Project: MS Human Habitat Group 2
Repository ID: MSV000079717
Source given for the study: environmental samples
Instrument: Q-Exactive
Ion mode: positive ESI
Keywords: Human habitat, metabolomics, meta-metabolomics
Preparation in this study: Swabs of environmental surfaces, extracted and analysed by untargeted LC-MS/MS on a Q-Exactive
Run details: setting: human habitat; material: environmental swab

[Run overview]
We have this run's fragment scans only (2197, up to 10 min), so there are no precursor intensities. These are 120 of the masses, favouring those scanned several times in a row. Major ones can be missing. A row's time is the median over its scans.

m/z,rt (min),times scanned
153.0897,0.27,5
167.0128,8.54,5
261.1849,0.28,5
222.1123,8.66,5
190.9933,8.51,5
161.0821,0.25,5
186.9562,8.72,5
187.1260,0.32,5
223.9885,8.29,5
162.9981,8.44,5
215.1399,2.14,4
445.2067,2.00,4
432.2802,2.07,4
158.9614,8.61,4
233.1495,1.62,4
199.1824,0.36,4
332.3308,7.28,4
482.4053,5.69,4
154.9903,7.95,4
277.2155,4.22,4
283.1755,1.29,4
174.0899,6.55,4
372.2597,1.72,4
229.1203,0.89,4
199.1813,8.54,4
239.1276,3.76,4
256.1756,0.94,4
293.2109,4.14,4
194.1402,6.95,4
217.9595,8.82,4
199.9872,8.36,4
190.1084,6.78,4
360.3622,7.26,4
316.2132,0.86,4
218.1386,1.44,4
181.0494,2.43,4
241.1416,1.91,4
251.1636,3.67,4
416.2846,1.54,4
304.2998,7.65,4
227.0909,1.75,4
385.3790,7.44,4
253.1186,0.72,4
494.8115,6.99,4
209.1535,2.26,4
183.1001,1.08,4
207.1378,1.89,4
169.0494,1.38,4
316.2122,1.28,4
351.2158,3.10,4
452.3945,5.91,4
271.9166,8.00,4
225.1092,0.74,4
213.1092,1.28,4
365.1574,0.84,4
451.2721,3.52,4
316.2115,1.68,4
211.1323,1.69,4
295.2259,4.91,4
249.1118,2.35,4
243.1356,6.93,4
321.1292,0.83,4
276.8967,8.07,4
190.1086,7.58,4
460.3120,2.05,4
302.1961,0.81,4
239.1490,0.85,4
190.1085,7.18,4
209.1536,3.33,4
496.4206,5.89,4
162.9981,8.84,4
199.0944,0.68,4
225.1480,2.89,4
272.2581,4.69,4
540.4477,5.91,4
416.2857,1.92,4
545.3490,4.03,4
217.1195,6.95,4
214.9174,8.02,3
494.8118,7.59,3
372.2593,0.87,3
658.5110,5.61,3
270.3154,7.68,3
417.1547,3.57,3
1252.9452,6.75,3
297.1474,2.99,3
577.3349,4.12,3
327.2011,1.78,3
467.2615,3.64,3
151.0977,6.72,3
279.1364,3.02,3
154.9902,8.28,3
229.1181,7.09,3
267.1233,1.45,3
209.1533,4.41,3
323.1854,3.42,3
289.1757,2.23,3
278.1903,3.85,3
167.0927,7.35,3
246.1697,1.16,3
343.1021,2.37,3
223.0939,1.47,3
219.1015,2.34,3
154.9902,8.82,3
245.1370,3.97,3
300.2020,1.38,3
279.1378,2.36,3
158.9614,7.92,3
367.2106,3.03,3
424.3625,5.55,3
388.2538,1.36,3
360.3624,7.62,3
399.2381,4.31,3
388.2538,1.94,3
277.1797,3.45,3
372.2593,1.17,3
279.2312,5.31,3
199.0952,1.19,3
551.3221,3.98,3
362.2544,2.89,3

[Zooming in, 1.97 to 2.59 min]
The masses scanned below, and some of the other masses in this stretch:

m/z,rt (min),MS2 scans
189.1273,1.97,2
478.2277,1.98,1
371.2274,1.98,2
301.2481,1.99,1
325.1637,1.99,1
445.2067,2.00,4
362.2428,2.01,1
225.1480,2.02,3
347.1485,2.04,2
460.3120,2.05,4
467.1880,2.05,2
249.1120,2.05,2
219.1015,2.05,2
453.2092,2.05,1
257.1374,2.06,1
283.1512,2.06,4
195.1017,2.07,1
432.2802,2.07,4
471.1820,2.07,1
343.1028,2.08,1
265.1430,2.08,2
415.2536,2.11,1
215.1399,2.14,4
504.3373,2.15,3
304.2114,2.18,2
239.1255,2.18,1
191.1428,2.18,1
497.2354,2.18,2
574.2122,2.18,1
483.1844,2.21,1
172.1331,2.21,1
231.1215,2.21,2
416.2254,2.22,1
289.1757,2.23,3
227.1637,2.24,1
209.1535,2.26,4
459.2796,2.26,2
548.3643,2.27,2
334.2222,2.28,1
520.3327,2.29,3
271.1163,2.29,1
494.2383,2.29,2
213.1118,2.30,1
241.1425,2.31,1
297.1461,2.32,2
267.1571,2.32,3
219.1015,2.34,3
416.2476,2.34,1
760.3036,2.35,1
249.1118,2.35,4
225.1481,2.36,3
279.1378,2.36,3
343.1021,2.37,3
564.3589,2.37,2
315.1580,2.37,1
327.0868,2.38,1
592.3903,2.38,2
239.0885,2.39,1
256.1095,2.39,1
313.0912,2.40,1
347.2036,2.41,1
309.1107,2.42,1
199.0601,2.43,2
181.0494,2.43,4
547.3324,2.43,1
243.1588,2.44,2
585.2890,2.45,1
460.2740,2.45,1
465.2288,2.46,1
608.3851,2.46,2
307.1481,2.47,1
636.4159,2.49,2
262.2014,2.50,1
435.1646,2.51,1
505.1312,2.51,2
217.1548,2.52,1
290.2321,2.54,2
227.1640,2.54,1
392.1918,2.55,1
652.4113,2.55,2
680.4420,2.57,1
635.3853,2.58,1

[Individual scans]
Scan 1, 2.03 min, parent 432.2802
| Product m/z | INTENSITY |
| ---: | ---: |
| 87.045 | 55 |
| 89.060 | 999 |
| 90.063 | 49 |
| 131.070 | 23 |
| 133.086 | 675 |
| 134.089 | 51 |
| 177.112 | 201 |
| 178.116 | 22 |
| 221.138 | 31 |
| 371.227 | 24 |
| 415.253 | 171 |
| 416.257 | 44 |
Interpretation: Likely Nonaethylene glycol, OCCOCCOCCOCCOCCOCCOCCOCCOCCO (C18H38O10, [M+NH4]+). Class: Organooxygen compounds.
Structure candidates for C18H38O10 [M+NH4]+, most likely first:
  Nonaethylene glycol, OCCOCCOCCOCCOCCOCCOCCOCCOCCO: 0.88
  not listed: 0.12
Peak assignments:
  415.253 C18H39O10+ (NH3 lost)
  177.112 C8H17O4+ (piece *CCOCCOCCOCCO)
  133.086 C6H13O3+ (piece *CCOCCOCCO)
  89.060 C4H9O2+ (piece *CCOCCO)
  87.045 C4H7O2+

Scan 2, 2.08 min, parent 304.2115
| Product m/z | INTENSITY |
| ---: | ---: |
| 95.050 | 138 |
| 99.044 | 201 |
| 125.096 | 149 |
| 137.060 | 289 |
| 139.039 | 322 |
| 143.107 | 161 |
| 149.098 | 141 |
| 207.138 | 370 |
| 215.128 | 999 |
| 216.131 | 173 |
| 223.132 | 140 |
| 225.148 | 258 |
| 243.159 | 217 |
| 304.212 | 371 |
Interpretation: Ion C15H30NO5+, likely [M]+ of C15H30NO5; structure open. A better scan would help confirm this.
Structure candidates for C15H30NO5 [M]+, most likely first:
  C[N+](C)(CCO)CCOC(=O)CCCCCCCC(=O)O (in silico): 0.13
  not listed: 0.87
Peak assignments:
  304.212 precursor
  243.159 C13H23O4+ (C2H7NO lost)
  225.148 C13H21O3+
  223.132 C13H19O3+
  215.128 C11H19O4+ (C4H11NO lost)
  207.138 C13H19O2+
  143.107 C8H15O2+ (C7H15NO3 lost)
  139.039 C7H7O3+
  137.060 C8H9O2+
  99.044 C5H7O2+
  95.050 C6H7O+

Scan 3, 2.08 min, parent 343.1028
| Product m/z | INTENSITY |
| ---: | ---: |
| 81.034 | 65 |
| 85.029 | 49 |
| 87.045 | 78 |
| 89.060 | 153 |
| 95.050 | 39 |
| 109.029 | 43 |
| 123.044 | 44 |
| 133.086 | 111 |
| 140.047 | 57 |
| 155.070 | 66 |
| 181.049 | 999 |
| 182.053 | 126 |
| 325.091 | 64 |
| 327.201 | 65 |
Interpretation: Tentatively COc1cc(C(=O)OCC2OC(O)C(O)C(O)C2O)cc(OC)c1O or a related isomer (C15H20O10, [M+H-H2O]+).
Structure candidates for C15H20O10 [M+H-H2O]+, most likely first:
  COc1cc(C(=O)OCC2OC(O)C(O)C(O)C2O)cc(OC)c1O: 0.38
  Benzoic acid + 1O, 2MeO, O-Hex, COc1cc(C(=O)OC2OC(CO)C(O)C(O)C2O)cc(OC)c1O: 0.09
  not listed: 0.53
Peak assignments:
  325.091 C15H17O8+ (H2O lost)
  181.049 C9H9O4+ (C6H10O5 lost)
  155.070 C8H11O3+ (C7H8O6 lost)
  133.086 C6H13O3+
  123.044 C7H7O2+
  109.029 C6H5O2+
  89.060 C4H9O2+
  87.045 C4H7O2+
  85.029 C4H5O2+
  81.034 C5H5O+

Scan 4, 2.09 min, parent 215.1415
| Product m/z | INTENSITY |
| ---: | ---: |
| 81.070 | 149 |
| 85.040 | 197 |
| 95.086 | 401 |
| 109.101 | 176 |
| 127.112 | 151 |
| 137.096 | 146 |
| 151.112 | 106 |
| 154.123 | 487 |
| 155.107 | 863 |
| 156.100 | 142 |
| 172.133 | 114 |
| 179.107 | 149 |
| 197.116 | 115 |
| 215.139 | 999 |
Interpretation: Tentative composition C10H19N2O3+.
Peak assignments:
  215.139 precursor
  172.133 C9H18NO2+ (HNCO lost)
  155.107 C9H15O2+ (CH4N2O lost)
  154.123 C9H16NO+ (CH3NO2 lost)
  137.096 C9H13O+ (CH6N2O2 lost)
  127.112 C8H15O+ (C2H4N2O2 lost)
  109.101 C8H13+ (C2H6N2O3 lost)
  95.086 C7H11+ (C3H8N2O3 lost)
  85.040 C3H5N2O+ (C7H14O2 lost)
  81.070 C6H9+ (C4H10N2O3 lost)

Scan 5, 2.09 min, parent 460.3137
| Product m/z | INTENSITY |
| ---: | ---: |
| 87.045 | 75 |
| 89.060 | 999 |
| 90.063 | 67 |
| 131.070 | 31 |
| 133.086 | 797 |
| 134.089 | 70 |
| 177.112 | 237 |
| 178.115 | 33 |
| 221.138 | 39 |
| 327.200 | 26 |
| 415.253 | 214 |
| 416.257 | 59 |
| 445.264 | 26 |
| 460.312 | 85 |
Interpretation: [M+NH4]+ of C20H42O10; best candidate, uncertain: PEG-10EO, CCOCCOCCOCCOCCOCCOCCOCCOCCOCCO. Class: Organooxygen compounds.
Structure candidates for C20H42O10 [M+NH4]+, most likely first:
  PEG-10EO, CCOCCOCCOCCOCCOCCOCCOCCOCCOCCO: 0.55
  not listed: 0.45
Peak assignments:
  460.312 precursor
  415.253 C18H39O10+ (C2H7N lost)
  177.112 C8H17O4+
  133.086 C6H13O3+
  89.060 C4H9O2+
  87.045 C4H7O2+

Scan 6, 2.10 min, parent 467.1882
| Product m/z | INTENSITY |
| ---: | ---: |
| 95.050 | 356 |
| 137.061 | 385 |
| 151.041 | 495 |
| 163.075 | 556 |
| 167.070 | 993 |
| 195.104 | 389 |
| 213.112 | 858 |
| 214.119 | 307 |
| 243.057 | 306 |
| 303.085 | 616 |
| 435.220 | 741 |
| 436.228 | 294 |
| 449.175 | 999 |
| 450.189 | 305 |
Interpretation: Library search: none. Formula: undetermined.

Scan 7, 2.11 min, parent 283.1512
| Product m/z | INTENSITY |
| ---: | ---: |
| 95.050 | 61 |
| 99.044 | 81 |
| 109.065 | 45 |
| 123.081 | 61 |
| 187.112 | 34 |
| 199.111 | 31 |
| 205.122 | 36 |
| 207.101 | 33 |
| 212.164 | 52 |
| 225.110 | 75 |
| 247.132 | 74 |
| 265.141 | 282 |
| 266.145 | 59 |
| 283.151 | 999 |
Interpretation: Ion C13H24NaO5+, likely [M+Na]+ of C13H24O5; structure open. A better scan would help confirm this.
Peak assignments:
  283.151 precursor
  265.141 C13H22NaO4+ (H2O lost)
  225.110 C10H18NaO4+ (C3H6O lost)
  205.122 C13H17O2+
  187.112 C13H15O+
  109.065 C7H9O+
  99.044 C5H7O2+ (C8H17NaO3 lost)
  95.050 C6H7O+

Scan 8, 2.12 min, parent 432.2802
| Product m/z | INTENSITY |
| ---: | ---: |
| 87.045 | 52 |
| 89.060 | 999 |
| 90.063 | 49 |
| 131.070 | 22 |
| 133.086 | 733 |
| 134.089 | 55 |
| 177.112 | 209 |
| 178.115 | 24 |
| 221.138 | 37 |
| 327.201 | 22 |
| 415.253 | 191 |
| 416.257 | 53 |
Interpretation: Likely Nonaethylene glycol, OCCOCCOCCOCCOCCOCCOCCOCCOCCO (C18H38O10, [M+NH4]+). Class: Organooxygen compounds.
Structure candidates for C18H38O10 [M+NH4]+, most likely first:
  Nonaethylene glycol, OCCOCCOCCOCCOCCOCCOCCOCCOCCO: 0.88
  not listed: 0.12
Peak assignments:
  415.253 C18H39O10+ (NH3 lost)
  177.112 C8H17O4+ (piece *CCOCCOCCOCCO)
  133.086 C6H13O3+ (piece *CCOCCOCCO)
  89.060 C4H9O2+ (piece *CCOCCO)
  87.045 C4H7O2+

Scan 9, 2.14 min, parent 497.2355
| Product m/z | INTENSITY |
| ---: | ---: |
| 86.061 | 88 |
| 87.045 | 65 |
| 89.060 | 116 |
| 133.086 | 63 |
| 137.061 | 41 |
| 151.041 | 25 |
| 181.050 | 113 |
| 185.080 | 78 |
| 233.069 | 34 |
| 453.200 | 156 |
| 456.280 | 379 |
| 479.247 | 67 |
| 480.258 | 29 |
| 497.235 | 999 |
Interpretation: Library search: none. Formula: undetermined. Small ions: 133.086 C6H13O3+, 89.060 C4H9O2+, 87.045 C4H7O2+, 86.061 C4H8NO+.

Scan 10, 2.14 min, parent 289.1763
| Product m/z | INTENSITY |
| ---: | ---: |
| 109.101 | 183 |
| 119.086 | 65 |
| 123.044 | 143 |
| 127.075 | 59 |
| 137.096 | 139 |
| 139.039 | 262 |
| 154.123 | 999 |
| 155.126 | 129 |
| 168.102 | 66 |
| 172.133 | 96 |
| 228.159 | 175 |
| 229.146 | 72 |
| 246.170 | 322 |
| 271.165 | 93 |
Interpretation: Ion C13H25N2O5+, likely [M+H]+ of C13H24N2O5; structure open.
Peak assignments:
  271.165 C13H23N2O4+ (H2O lost)
  246.170 C12H24NO4+ (HNCO lost)
  228.159 C12H22NO3+ (CH3NO2 lost)
  172.133 C9H18NO2+ (C4H7NO3 lost)
  168.102 C9H14NO2+ (C4H11NO3 lost)
  154.123 C9H16NO+ (C4H9NO4 lost)
  139.039 C7H7O3+
  137.096 C9H13O+ (C4H12N2O4 lost)
  127.075 C7H11O2+ (C6H14N2O3 lost)
  123.044 C7H7O2+
  119.086 C9H11+
  109.101 C8H13+ (C5H12N2O5 lost)

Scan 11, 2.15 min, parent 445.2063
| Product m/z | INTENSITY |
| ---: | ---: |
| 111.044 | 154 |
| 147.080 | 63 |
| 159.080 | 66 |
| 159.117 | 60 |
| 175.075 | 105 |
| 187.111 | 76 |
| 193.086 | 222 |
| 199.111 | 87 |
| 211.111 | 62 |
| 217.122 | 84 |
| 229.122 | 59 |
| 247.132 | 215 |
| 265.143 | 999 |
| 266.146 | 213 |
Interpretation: Level 2: C21H32O10 | [M+H]+ | CC(C=CC1(O)C2(C)COC1(C)CC(OC1OC(CO)C(O)C(O)C1O)C2)=CC(=O)O A positional isomer or stereoisomer could give the same spectrum.
Peak assignments:
  265.143 C15H21O4+ (C6H12O6 lost)
  247.132 C15H19O3+ (C6H14O7 lost)
  229.122 C15H17O2+
  217.122 C14H17O2+
  211.111 C15H15O+
  199.111 C14H15O+
  193.086 C11H13O3+
  187.111 C13H15O+
  175.075 C11H11O2+
  159.117 C12H15+
  159.080 C11H11O+
  147.080 C10H11O+
  111.044 C6H7O2+

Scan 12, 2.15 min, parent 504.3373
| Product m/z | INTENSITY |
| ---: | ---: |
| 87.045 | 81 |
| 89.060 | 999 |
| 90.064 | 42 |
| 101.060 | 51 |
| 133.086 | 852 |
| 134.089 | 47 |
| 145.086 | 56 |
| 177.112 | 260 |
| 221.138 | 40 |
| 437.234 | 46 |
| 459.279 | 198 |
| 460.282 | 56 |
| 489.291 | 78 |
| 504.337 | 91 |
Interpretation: [M+NH4]+ of C22H46O11; best candidate, uncertain: CCOCCOCCOCCOCCOCCOCCOCCOCCOCCOCCO.
Structure candidates for C22H46O11 [M+NH4]+, most likely first:
  CCOCCOCCOCCOCCOCCOCCOCCOCCOCCOCCO: 0.63
  OCCOCCOCCOCCOCCCCOCCOCCOCCOCCOCCO: 0.03
  not listed: 0.34
Peak assignments:
  504.337 precursor
  459.279 C20H43O11+ (C2H7N lost)
  177.112 C8H17O4+
  145.086 C7H13O3+
  133.086 C6H13O3+
  101.060 C5H9O2+
  89.060 C4H9O2+
  87.045 C4H7O2+

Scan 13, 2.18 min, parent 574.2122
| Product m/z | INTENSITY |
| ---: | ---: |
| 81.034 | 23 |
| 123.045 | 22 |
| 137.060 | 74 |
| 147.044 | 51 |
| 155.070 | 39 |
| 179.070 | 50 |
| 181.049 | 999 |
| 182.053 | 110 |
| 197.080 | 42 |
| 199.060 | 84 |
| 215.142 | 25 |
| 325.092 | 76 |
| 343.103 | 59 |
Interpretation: Ion C25H36NO14+, likely [M+NH4]+ of C25H32O14; structure open. Class: Tannins.
Peak assignments:
  343.103 C15H19O9+
  325.092 C15H17O8+
  199.060 C9H11O5+
  197.080 C10H13O4+
  181.049 C9H9O4+
  179.070 C10H11O3+
  147.044 C9H7O2+
  137.060 C8H9O2+

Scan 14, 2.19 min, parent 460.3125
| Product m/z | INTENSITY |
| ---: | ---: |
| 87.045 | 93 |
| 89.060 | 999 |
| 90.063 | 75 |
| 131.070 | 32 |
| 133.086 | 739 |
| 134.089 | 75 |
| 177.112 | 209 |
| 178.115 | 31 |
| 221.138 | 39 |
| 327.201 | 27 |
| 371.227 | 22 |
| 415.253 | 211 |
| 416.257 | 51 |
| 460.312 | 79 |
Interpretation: [M+NH4]+ of C20H42O10; best candidate, uncertain: PEG-10EO, CCOCCOCCOCCOCCOCCOCCOCCOCCOCCO. Class: Organooxygen compounds.
Structure candidates for C20H42O10 [M+NH4]+, most likely first:
  PEG-10EO, CCOCCOCCOCCOCCOCCOCCOCCOCCOCCO: 0.55
  not listed: 0.45
Peak assignments:
  460.312 precursor
  415.253 C18H39O10+ (C2H7N lost)
  177.112 C8H17O4+
  133.086 C6H13O3+
  89.060 C4H9O2+
  87.045 C4H7O2+

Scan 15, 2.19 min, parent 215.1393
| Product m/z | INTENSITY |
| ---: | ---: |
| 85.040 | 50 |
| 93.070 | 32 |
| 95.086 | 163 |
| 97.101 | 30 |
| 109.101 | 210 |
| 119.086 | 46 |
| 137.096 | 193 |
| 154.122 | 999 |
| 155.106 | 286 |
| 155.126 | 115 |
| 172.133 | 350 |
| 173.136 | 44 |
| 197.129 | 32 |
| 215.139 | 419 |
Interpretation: Composition C10H19N2O3+; not identified further.
Peak assignments:
  215.139 precursor
  172.133 C9H18NO2+ (HNCO lost)
  155.106 C9H15O2+ (CH4N2O lost)
  154.122 C9H16NO+ (CH3NO2 lost)
  137.096 C9H13O+ (CH6N2O2 lost)
  119.086 C9H11+
  109.101 C8H13+ (C2H6N2O3 lost)
  95.086 C7H11+ (C3H8N2O3 lost)
  85.040 C3H5N2O+ (C7H14O2 lost)

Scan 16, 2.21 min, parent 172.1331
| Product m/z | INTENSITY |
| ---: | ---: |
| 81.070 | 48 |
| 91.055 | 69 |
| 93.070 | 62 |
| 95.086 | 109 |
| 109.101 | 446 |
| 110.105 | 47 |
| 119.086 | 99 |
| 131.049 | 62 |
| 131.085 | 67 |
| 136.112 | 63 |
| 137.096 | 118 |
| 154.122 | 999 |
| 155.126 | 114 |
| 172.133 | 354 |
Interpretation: Composition C9H18NO2+; not identified further.
Peak assignments:
  172.133 precursor
  154.122 C9H16NO+ (H2O lost)
  137.096 C9H13O+ (H2O + NH3 lost)
  136.112 C9H14N+ (2 H2O lost)
  119.086 C9H11+ (2 H2O + NH3 lost)
  109.101 C8H13+ (CH5NO2 lost)
  95.086 C7H11+ (C2H7NO2 lost)
  93.070 C7H9+
  91.055 C7H7+
  81.070 C6H9+ (C3H9NO2 lost)

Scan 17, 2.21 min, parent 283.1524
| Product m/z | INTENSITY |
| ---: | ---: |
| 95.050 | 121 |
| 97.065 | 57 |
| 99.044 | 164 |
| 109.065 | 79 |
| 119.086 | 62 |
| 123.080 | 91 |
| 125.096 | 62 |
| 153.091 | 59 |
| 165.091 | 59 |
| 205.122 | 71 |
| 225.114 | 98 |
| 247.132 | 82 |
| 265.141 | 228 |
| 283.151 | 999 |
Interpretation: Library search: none. Formula: undetermined. Precursor loses H2O to 265.141, 2 H2O to 247.132. Small ions: 119.086 C9H11+, 109.065 C7H9O+, 99.044 C5H7O2+, 97.065 C6H9O+, 95.050 C6H7O+.

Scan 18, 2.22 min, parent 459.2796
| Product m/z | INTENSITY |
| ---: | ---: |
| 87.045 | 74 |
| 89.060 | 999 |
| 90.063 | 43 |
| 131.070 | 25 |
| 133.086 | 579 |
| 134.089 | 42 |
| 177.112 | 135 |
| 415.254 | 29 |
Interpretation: Level 3: C20H42O11 | [M+H]+ | decaethylene glycol or isomer | OCCOCCOCCOCCOCCOCCOCCOCCOCCOCCO.
Peak assignments:
  415.254 C18H39O10+ (C2H4O lost)
  177.112 C8H17O4+
  133.086 C6H13O3+
  131.070 C6H11O3+
  89.060 C4H9O2+
  87.045 C4H7O2+

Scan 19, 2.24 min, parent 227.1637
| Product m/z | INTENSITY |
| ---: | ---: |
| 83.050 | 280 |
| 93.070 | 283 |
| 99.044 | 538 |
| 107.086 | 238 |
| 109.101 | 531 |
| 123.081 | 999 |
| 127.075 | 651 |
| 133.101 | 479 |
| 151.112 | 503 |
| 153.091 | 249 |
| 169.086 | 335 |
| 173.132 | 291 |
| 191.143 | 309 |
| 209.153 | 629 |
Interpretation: Ion C13H23O3+, likely [M+H]+ of C13H22O3; structure open.
Structure candidates for C13H22O3 [M+H]+, most likely first:
  6,6-dimethyl-2,5,10-undecanetrione, CC(=O)CCCC(C)(C)C(=O)CCC(C)=O: 0.19
  not listed: 0.81
Peak assignments:
  209.153 C13H21O2+ (H2O lost)
  191.143 C13H19O+ (2 H2O lost)
  173.132 C13H17+ (3 H2O lost)
  169.086 C9H13O3+ (C4H10 lost)
  153.091 C9H13O2+ (C4H10O lost)
  151.112 C10H15O+ (C3H8O2 lost)
  133.101 C10H13+
  127.075 C7H11O2+ (C6H12O lost)
  109.101 C8H13+ (C5H10O3 lost)
  107.086 C8H11+ (C5H12O3 lost)
  99.044 C5H7O2+ (C8H16O lost)
  93.070 C7H9+ (C6H14O3 lost)
  83.050 C5H7O+ (C8H16O2 lost)

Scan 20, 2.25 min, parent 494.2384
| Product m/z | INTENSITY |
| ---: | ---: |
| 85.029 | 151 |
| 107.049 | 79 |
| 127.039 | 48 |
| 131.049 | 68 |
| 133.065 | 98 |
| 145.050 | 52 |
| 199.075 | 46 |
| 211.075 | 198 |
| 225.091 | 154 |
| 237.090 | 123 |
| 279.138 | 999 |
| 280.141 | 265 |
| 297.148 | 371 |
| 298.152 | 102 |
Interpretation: Ion C25H36NO9+, likely [M+NH4]+ of C25H32O9; structure open.

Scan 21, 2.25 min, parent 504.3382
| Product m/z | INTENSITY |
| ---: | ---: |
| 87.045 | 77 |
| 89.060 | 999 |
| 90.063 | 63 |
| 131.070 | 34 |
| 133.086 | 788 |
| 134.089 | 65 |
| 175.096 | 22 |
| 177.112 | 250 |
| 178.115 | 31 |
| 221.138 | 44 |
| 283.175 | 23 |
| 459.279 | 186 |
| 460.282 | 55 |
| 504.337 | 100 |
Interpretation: [M+NH4]+ of C22H46O11; best candidate, uncertain: CCOCCOCCOCCOCCOCCOCCOCCOCCOCCOCCO. Class: Organooxygen compounds.
Structure candidates for C22H46O11 [M+NH4]+, most likely first:
  CCOCCOCCOCCOCCOCCOCCOCCOCCOCCOCCO: 0.64
  OCCOCCOCCOCCOCCCCOCCOCCOCCOCCOCCO: 0.03
  not listed: 0.33
Peak assignments:
  504.337 precursor
  459.279 C20H43O11+ (C2H7N lost)
  221.138 C10H21O5+
  177.112 C8H17O4+
  133.086 C6H13O3+
  89.060 C4H9O2+
  87.045 C4H7O2+

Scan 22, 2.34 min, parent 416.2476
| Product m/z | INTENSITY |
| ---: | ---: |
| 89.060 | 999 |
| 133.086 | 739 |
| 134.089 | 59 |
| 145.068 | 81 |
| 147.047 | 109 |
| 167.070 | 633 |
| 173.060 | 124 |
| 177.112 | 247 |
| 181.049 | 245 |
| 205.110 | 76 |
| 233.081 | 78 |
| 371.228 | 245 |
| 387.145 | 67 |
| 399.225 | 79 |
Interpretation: Ion C17H38NO10+, likely [M+NH4]+ of C17H34O10; structure open.
Structure candidates for C17H34O10 [M+NH4]+, most likely first:
  O=C(O)CCOCCOCCOCCOCCOCCOCCOCCO: 0.17
  O=COCCOCCOCCOCCOCCOCCOCCOCCO (in silico): 0.08
  not listed: 0.75
Peak assignments:
  371.228 C16H35O9+ (CH3NO lost)
  181.049 C9H9O4+
  177.112 C8H17O4+
  173.060 C11H9O2+
  167.070 C9H11O3+
  133.086 C6H13O3+
  89.060 C4H9O2+

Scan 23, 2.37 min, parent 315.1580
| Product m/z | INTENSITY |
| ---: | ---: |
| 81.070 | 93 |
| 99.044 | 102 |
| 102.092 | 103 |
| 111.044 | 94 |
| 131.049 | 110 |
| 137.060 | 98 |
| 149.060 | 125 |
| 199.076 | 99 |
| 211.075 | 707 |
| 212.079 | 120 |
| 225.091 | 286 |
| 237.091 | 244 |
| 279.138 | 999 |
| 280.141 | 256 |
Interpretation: Tentatively Oc1ccc2cc1Oc1ccc(cc1)CCC(O)CC(O)CC2 or a related isomer (C19H22O4, [M+H]+).
Structure candidates for C19H22O4 [M+H]+, most likely first:
  Oc1ccc2cc1Oc1ccc(cc1)CCC(O)CC(O)CC2: 0.32
  Oc1ccc2cc1Oc1ccc(cc1)CCCCC(O)C(O)C2 (in silico): 0.04
  Oc1ccc2cc1Oc1ccc(cc1)C(O)CCCC(O)CC2: 0.04
  Oc1ccc2cc1Oc1ccc(cc1)C(O)CC(O)CCCC2: 0.03
  not listed: 0.57
Peak assignments:
  279.138 C19H19O2+ (2 H2O lost)
  237.091 C16H13O2+
  225.091 C15H13O2+ (C4H10O2 lost)
  211.075 C14H11O2+ (C5H12O2 lost)
  199.076 C13H11O2+ (C6H12O2 lost)
  149.060 C9H9O2+ (C10H14O2 lost)
  137.060 C8H9O2+ (C11H14O2 lost)
  131.049 C9H7O+ (C10H16O3 lost)
  111.044 C6H7O2+
  99.044 C5H7O2+
  81.070 C6H9+

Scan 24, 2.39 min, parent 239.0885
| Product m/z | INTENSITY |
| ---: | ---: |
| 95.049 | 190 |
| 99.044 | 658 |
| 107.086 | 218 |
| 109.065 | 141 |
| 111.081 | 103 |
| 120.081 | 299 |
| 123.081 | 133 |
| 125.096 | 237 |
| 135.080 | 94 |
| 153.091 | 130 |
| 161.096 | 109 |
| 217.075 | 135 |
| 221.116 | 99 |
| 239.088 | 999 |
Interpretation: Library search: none. Formula: undetermined. Small ions: 120.081 C8H10N+, 111.081 C7H11O+, 109.065 C7H9O+, 107.086 C8H11+, 99.044 C5H7O2+, 95.049 C6H7O+.

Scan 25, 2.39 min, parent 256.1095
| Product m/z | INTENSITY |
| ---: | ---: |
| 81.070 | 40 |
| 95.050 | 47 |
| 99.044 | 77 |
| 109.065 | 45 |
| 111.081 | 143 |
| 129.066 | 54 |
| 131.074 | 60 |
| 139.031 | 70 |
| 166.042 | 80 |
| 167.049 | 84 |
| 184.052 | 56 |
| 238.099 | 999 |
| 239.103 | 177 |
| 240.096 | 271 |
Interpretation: Likely Radafaxine, CC1NC(C)(C)COC1(O)c1cccc(Cl)c1 (C13H18ClNO2, [M+H]+). Class: Organooxygen compounds.
Structure candidates for C13H18ClNO2 [M+H]+, most likely first:
  Radafaxine, CC1NC(C)(C)COC1(O)c1cccc(Cl)c1: 0.78
  hydroxybupropion, CC(NC(C)(C)CO)C(=O)c1cccc(Cl)c1: 0.12
  not listed: 0.10
Peak assignments:
  238.099 C13H17ClNO+ (H2O lost)
  184.052 C9H11ClNO+ (C4H8O lost)
  166.042 C9H9ClN+ (C4H10O2 lost)
  139.031 C8H8Cl+ (C5H11NO2 lost)
  111.081 C7H11O+ (C6H8ClNO lost)
  109.065 C7H9O+ (C6H10ClNO lost)
  99.044 C5H7O2+ (C8H12ClN lost)
  95.050 C6H7O+ (C7H12ClNO lost)

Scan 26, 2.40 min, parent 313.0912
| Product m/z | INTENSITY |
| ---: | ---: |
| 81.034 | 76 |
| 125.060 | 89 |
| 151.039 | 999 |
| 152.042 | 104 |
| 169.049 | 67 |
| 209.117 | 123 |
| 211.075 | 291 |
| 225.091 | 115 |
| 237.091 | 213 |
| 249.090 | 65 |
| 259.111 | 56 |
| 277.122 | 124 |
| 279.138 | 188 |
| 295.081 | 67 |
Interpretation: Tentative composition C14H17O8+.
Peak assignments:
  295.081 C14H15O7+ (H2O lost)
  169.049 C8H9O4+ (C6H8O4 lost)
  151.039 C8H7O3+ (C6H10O5 lost)
  125.060 C7H9O2+ (C7H8O6 lost)
  81.034 C5H5O+

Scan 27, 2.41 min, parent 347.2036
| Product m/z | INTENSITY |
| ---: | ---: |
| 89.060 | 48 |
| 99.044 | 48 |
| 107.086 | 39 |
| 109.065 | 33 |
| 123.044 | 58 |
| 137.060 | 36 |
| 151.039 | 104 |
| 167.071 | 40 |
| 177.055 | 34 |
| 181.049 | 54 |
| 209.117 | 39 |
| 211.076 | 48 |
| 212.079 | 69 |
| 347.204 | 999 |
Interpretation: Tentative composition C15H32NaO7+. Another ion of the same compound would help confirm this.
Peak assignments:
  347.204 precursor
  209.117 C12H17O3+
  167.071 C9H11O3+
  137.060 C8H9O2+
  123.044 C7H7O2+
  109.065 C7H9O+
  107.086 C8H11+
  99.044 C5H7O2+
  89.060 C4H9O2+

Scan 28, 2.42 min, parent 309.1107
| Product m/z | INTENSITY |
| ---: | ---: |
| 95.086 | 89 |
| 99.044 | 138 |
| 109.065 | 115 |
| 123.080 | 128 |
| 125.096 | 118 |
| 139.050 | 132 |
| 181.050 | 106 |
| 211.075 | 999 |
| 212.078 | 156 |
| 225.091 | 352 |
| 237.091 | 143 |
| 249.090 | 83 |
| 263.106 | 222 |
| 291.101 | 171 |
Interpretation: Tentative composition C19H17O4+.
Structure candidates for C19H16O4 [M+H]+, most likely first:
  O=C1C=Cc2ccc(O)c(c2)-c2cc(ccc2O)CCC(=O)C1 (in silico): 0.07
  O=C1C=CC(=O)Cc2ccc(O)c(c2)-c2cc(ccc2O)CC1 (in silico): 0.04
  not listed: 0.89
Peak assignments:
  291.101 C19H15O3+ (H2O lost)
  263.106 C18H15O2+ (CH2O2 lost)
  249.090 C17H13O2+ (C2H4O2 lost)
  237.091 C16H13O2+ (C3H4O2 lost)
  225.091 C15H13O2+ (C4H4O2 lost)
  211.075 C14H11O2+ (C5H6O2 lost)
  181.050 C9H9O4+ (C10H8 lost)
  109.065 C7H9O+
  99.044 C5H7O2+
  95.086 C7H11+

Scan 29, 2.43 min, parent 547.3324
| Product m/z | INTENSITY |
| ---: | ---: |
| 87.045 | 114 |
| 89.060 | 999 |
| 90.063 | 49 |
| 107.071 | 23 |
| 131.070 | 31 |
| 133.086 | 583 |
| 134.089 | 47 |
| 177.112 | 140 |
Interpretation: Likely dodecaethylene glycol, OCCOCCOCCOCCOCCOCCOCCOCCOCCOCCOCCOCCO (C24H50O13, [M+H]+). Class: Organooxygen compounds.
Structure candidates for C24H50O13 [M+H]+, most likely first:
  dodecaethylene glycol, OCCOCCOCCOCCOCCOCCOCCOCCOCCOCCOCCOCCO: 0.84
  not listed: 0.16
Peak assignments:
  177.112 C8H17O4+ (piece *CCOCCOCCOCCO)
  133.086 C6H13O3+ (piece *CCOCCOCCO)
  89.060 C4H9O2+ (piece *CCOCCO)
  87.045 C4H7O2+

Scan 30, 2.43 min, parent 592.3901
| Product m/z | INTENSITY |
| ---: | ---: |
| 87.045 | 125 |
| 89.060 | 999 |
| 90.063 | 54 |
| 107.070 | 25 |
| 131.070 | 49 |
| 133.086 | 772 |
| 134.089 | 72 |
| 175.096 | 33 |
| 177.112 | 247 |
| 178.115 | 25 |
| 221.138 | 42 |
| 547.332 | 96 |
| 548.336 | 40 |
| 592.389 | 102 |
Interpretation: Ion C26H58NO13+, likely [M+NH4]+ of C26H54O13; structure open. Class: Organooxygen compounds.
Structure candidates for C26H54O13 [M+NH4]+, most likely first:
  CCOCCOCCOCCOCCOCCOCCOCCOCCOCCOCCOCCOCCO: 0.43
  OCCOCCOCCOCCOCCOCCCCOCCOCCOCCOCCOCCOCCO: 0.05
  not listed: 0.52
Peak assignments:
  592.389 precursor
  547.332 C24H51O13+ (C2H7N lost)
  221.138 C10H21O5+
  177.112 C8H17O4+
  133.086 C6H13O3+
  131.070 C6H11O3+
  89.060 C4H9O2+
  87.045 C4H7O2+

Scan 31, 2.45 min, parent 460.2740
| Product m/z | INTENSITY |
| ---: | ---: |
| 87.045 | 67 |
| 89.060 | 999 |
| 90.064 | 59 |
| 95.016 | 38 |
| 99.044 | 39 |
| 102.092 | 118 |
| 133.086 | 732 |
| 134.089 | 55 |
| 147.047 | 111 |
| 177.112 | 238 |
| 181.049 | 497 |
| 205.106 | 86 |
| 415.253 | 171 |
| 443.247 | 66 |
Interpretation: Ion C19H42NO11+, likely [M+NH4]+ of C19H38O11; structure open. Class: Carboxylic acids and derivatives.
Structure candidates for C19H38O11 [M+NH4]+, most likely first:
  O=COCCOCCOCCOCCOCCOCCOCCOCCOCCO (in silico): 0.18
  O=C(O)CCOCCOCCOCCOCCOCCOCCOCCOCCO: 0.12
  not listed: 0.70
Peak assignments:
  415.253 C18H39O10+ (CH3NO lost)
  205.106 C9H17O5+
  181.049 C9H9O4+
  177.112 C8H17O4+
  133.086 C6H13O3+
  89.060 C4H9O2+
  87.045 C4H7O2+

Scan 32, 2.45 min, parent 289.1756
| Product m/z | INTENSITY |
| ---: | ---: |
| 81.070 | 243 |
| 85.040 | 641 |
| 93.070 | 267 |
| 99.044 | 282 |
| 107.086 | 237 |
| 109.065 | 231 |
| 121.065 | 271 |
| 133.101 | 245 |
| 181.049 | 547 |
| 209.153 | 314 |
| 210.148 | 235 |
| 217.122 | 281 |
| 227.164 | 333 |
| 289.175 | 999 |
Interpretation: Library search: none. Formula: undetermined. Small ions: 133.101 C10H13+, 121.065 C8H9O+, 109.065 C7H9O+, 107.086 C8H11+, 99.044 C5H7O2+, 93.070 C7H9+, 85.040 C3H5N2O+, 81.070 C6H9+.

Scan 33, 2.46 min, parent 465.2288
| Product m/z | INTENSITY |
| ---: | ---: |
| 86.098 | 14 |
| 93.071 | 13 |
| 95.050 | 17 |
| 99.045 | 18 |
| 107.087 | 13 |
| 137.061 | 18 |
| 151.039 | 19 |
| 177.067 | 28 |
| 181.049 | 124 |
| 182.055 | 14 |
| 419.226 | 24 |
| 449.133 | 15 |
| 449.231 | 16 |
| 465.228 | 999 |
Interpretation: Appears at about the same time as scan 31, and together they fit one molecule, C19H38O11, as [M+NH4]+ there and [M+Na]+ here. From this scan alone: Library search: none. Formula: undetermined. Small ions: 99.045 C5H7O2+.

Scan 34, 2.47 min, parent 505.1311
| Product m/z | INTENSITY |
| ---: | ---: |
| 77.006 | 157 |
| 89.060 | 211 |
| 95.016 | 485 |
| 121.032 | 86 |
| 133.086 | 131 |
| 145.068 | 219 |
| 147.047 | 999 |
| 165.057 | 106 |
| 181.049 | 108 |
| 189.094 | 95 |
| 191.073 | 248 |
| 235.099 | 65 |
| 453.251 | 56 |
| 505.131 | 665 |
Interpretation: Composition C22H26NaO12+; not identified further. Some main peaks are unassigned, so the spectrum may be mixed.

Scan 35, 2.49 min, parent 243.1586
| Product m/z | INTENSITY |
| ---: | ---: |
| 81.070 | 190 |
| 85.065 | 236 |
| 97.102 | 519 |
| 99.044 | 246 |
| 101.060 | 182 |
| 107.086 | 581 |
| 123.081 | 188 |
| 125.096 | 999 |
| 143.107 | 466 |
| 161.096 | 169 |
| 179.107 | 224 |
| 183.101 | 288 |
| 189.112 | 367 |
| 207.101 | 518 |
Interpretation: Ion C13H23O4+, likely [M+H]+ of C13H22O4; structure open.
Peak assignments:
  189.112 C9H17O4+ (C4H6 lost)
  183.101 C10H15O3+ (C3H8O lost)
  179.107 C11H15O2+
  161.096 C11H13O+
  143.107 C8H15O2+ (C5H8O2 lost)
  107.086 C8H11+ (C5H12O4 lost)
  101.060 C5H9O2+ (C8H14O2 lost)
  99.044 C5H7O2+ (C8H16O2 lost)
  97.102 C7H13+ (C6H10O4 lost)
  85.065 C5H9O+ (C8H14O3 lost)
  81.070 C6H9+ (C7H14O4 lost)

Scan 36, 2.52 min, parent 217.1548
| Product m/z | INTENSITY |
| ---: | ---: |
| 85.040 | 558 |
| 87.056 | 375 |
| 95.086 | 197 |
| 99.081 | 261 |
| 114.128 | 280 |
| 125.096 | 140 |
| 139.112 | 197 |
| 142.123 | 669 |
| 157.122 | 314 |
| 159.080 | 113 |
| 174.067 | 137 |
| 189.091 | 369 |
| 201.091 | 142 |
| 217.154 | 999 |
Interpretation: Tentative composition C10H21N2O3+.
Peak assignments:
  217.154 precursor
  157.122 C9H17O2+ (CH4N2O lost)
  142.123 C8H16NO+ (C2H5NO2 lost)
  139.112 C9H15O+ (CH6N2O2 lost)
  114.128 C7H16N+ (C3H5NO3 lost)
  99.081 C6H11O+ (C4H10N2O2 lost)
  95.086 C7H11+ (C3H10N2O3 lost)
  87.056 C3H7N2O+ (C7H14O2 lost)
  85.040 C3H5N2O+ (C7H16O2 lost)

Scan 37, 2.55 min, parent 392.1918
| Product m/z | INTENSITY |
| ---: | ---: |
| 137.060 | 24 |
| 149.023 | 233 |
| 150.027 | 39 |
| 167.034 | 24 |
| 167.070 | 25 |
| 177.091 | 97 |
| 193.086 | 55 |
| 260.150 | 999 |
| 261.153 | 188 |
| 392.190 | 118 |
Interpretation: Probably not a sample metabolite as such: magnesium adduct ion, MgC16H33N2O5Cl+.

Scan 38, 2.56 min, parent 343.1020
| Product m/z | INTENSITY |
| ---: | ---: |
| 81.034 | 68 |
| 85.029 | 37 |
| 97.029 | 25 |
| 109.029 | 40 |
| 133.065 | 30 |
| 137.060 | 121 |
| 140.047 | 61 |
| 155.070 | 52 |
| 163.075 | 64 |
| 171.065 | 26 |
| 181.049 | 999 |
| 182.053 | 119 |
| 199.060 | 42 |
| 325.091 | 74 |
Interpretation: Tentatively COc1cc(C(=O)OCC2OC(O)C(O)C(O)C2O)cc(OC)c1O or a related isomer (C15H20O10, [M+H-H2O]+).
Peak assignments:
  325.091 C15H17O8+ (H2O lost)
  199.060 C9H11O5+ (C6H8O4 lost)
  181.049 C9H9O4+ (C6H10O5 lost)
  163.075 C10H11O2+ (C5H8O7 lost)
  155.070 C8H11O3+ (C7H8O6 lost)
  137.060 C8H9O2+
  109.029 C6H5O2+
  81.034 C5H5O+

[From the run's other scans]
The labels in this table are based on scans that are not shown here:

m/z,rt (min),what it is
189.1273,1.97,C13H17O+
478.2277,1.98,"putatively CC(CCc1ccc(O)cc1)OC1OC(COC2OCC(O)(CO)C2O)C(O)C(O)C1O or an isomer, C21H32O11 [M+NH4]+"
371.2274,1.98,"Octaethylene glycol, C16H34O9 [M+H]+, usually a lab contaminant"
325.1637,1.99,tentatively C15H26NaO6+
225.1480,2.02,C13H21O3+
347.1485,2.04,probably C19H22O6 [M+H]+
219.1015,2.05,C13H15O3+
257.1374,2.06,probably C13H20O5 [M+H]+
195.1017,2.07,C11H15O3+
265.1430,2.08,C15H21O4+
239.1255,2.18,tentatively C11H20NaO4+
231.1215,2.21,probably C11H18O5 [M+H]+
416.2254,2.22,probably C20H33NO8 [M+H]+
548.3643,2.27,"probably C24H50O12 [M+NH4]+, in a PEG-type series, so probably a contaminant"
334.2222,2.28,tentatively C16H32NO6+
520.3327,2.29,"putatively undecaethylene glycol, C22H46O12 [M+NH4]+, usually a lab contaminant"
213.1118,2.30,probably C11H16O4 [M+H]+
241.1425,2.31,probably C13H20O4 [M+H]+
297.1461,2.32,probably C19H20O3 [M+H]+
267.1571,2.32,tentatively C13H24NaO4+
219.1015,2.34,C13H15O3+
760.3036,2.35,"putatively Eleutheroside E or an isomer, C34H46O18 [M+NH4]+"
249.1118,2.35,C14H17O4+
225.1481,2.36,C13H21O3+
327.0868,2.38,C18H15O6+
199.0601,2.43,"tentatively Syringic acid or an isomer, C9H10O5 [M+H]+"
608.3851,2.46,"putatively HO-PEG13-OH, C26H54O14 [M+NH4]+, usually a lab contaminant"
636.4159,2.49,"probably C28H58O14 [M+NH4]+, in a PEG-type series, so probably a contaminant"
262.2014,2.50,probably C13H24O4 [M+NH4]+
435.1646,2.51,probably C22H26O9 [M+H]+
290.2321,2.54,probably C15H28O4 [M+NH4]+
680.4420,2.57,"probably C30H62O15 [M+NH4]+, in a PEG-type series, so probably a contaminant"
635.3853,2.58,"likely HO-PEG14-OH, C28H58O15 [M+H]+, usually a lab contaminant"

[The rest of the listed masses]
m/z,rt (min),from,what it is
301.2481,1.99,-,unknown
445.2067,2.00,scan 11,"putatively CC(C=CC1(O)C2(C)COC1(C)CC(OC1OC(CO)C(O)C(O)C1O)C2)=CC(=O)O or an isomer, C21H32O10 [M+H]+"
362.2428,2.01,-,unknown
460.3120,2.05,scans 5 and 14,"tentatively PEG-10EO, C20H42O10 [M+NH4]+, usually a lab contaminant"
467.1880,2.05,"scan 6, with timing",probably [M+Na]+ of the molecule that gives 445.2067 (C21H32O10)
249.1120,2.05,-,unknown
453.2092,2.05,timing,"probably [M+K]+ of the molecule that gives 432.2802 (likely Nonaethylene glycol), usually a lab contaminant"
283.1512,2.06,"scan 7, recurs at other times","probably C13H24O5 [M+Na]+ (perhaps background, or a peak's tail)"
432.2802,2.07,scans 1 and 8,"likely Nonaethylene glycol, C18H38O10 [M+NH4]+, usually a lab contaminant"
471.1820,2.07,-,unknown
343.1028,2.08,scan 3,"tentatively COc1cc(C(=O)OCC2OC(O)C(O)C(O)C2O)cc(OC)c1O or an isomer, C15H20O10 [M+H-H2O]+"
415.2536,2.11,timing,"probably [M+H]+ of the molecule that gives 432.2802 (likely Nonaethylene glycol), usually a lab contaminant"
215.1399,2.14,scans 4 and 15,tentatively C10H19N2O3+
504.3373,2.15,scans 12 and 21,"tentatively CCOCCOCCOCCOCCOCCOCCOCCOCCOCCOCCO, C22H46O11 [M+NH4]+, usually a lab contaminant"
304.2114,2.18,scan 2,probably C15H30NO5 [M]+
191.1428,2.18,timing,probably [M+H-2H2O]+ of the molecule that gives 227.1637 (C13H22O3)
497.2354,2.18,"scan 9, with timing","probably [M+K]+ of the molecule that gives 459.2796 (tentatively decaethylene glycol or an isomer), usually a lab contaminant"
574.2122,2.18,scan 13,probably C25H32O14 [M+NH4]+
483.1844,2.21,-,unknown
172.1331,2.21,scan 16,C9H18NO2+
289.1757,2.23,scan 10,probably C13H24N2O5 [M+H]+
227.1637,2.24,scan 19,probably C13H22O3 [M+H]+
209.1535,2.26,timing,probably [M+H-H2O]+ of the molecule that gives 227.1637 (C13H22O3)
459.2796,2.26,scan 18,"tentatively decaethylene glycol or an isomer, C20H42O11 [M+H]+, usually a lab contaminant"
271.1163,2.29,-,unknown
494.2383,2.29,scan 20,probably C25H32O9 [M+NH4]+
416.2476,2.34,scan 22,probably C17H34O10 [M+NH4]+
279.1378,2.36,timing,probably [M+H-2H2O]+ of the molecule that gives 315.1580 (tentatively Oc1ccc2cc1Oc1ccc(cc1)CCC(O)CC(O)CC2 or an isomer)
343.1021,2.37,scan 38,"tentatively COc1cc(C(=O)OCC2OC(O)C(O)C(O)C2O)cc(OC)c1O or an isomer, C15H20O10 [M+H-H2O]+"
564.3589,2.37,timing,"probably [M+NH4]+ of the molecule that gives 547.3324 (likely dodecaethylene glycol), usually a lab contaminant"
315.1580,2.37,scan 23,"tentatively Oc1ccc2cc1Oc1ccc(cc1)CCC(O)CC(O)CC2 or an isomer, C19H22O4 [M+H]+"
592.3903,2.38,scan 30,"probably C26H54O13 [M+NH4]+, in a PEG-type series, so probably a contaminant"
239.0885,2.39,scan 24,unknown
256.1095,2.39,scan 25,"likely Radafaxine, C13H18ClNO2 [M+H]+"
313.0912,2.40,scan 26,tentatively C14H17O8+
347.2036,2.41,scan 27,tentatively C15H32NaO7+
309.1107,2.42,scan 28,tentatively C19H17O4+
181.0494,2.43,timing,probably [M+H-H2O]+ of the molecule that gives 199.0601 (tentatively Syringic acid or an isomer)
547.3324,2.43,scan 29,"likely dodecaethylene glycol, C24H50O13 [M+H]+, usually a lab contaminant"
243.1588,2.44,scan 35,probably C13H22O4 [M+H]+
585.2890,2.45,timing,"probably [M+K]+ of the molecule that gives 547.3324 (likely dodecaethylene glycol), usually a lab contaminant"
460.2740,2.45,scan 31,probably C19H38O11 [M+NH4]+
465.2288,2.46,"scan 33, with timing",probably [M+Na]+ of the molecule that gives 460.2740 (C19H38O11)
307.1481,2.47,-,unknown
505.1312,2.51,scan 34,probably C22H26NaO12+ (the spectrum may be mixed)
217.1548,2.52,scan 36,tentatively C10H21N2O3+
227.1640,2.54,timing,probably [M+H-H2O]+ of the molecule that gives 262.2014 (C13H24O4)
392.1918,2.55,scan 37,probably a magnesium adduct ion
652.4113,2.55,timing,"probably [M+NH4]+ of the molecule that gives 635.3853 (likely HO-PEG14-OH), usually a lab contaminant"

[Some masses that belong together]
- At 2.00 min, 2 masses probably come from one molecule, putatively CC(C=CC1(O)C2(C)COC1(C)CC(OC1OC(CO)C(O)C(O)C1O)C2)=CC(=O)O or an isomer (C21H32O10): 445.2067 [M+H]+ and 467.1880 [M+Na]+.
- At 2.07 min, 3 masses probably come from one molecule, likely Nonaethylene glycol (C18H38O10), usually a lab contaminant: 432.2802 [M+NH4]+, 415.2536 [M+H]+ and 453.2092 [M+K]+.
- At 2.24 min, 3 masses probably come from one molecule, C13H22O3: 227.1637 [M+H]+, 209.1535 [M+H-H2O]+ and 191.1428 [M+H-2H2O]+.
- At 2.26 min, 2 masses probably come from one molecule, tentatively decaethylene glycol or an isomer (C20H42O11), usually a lab contaminant: 459.2796 [M+H]+ and 497.2354 [M+K]+.
- At 2.37 min, 2 masses probably come from one molecule, tentatively Oc1ccc2cc1Oc1ccc(cc1)CCC(O)CC(O)CC2 or an isomer (C19H22O4): 315.1580 [M+H]+ and 279.1378 [M+H-2H2O]+.
- At 2.43 min, 2 masses probably come from one molecule, tentatively Syringic acid or an isomer (C9H10O5): 199.0601 [M+H]+ and 181.0494 [M+H-H2O]+.
- At 2.43 min, 3 masses probably come from one molecule, likely dodecaethylene glycol (C24H50O13), usually a lab contaminant: 547.3324 [M+H]+, 564.3589 [M+NH4]+ and 585.2890 [M+K]+.
- At 2.45 min, 2 masses probably come from one molecule, C19H38O11: 460.2740 [M+NH4]+ and 465.2288 [M+Na]+.
- At 2.50 min, 2 masses probably come from one molecule, C13H24O4: 262.2014 [M+NH4]+ and 227.1640 [M+H-H2O]+.
- At 2.58 min, 2 masses probably come from one molecule, likely HO-PEG14-OH (C28H58O15), usually a lab contaminant: 635.3853 [M+H]+ and 652.4113 [M+NH4]+.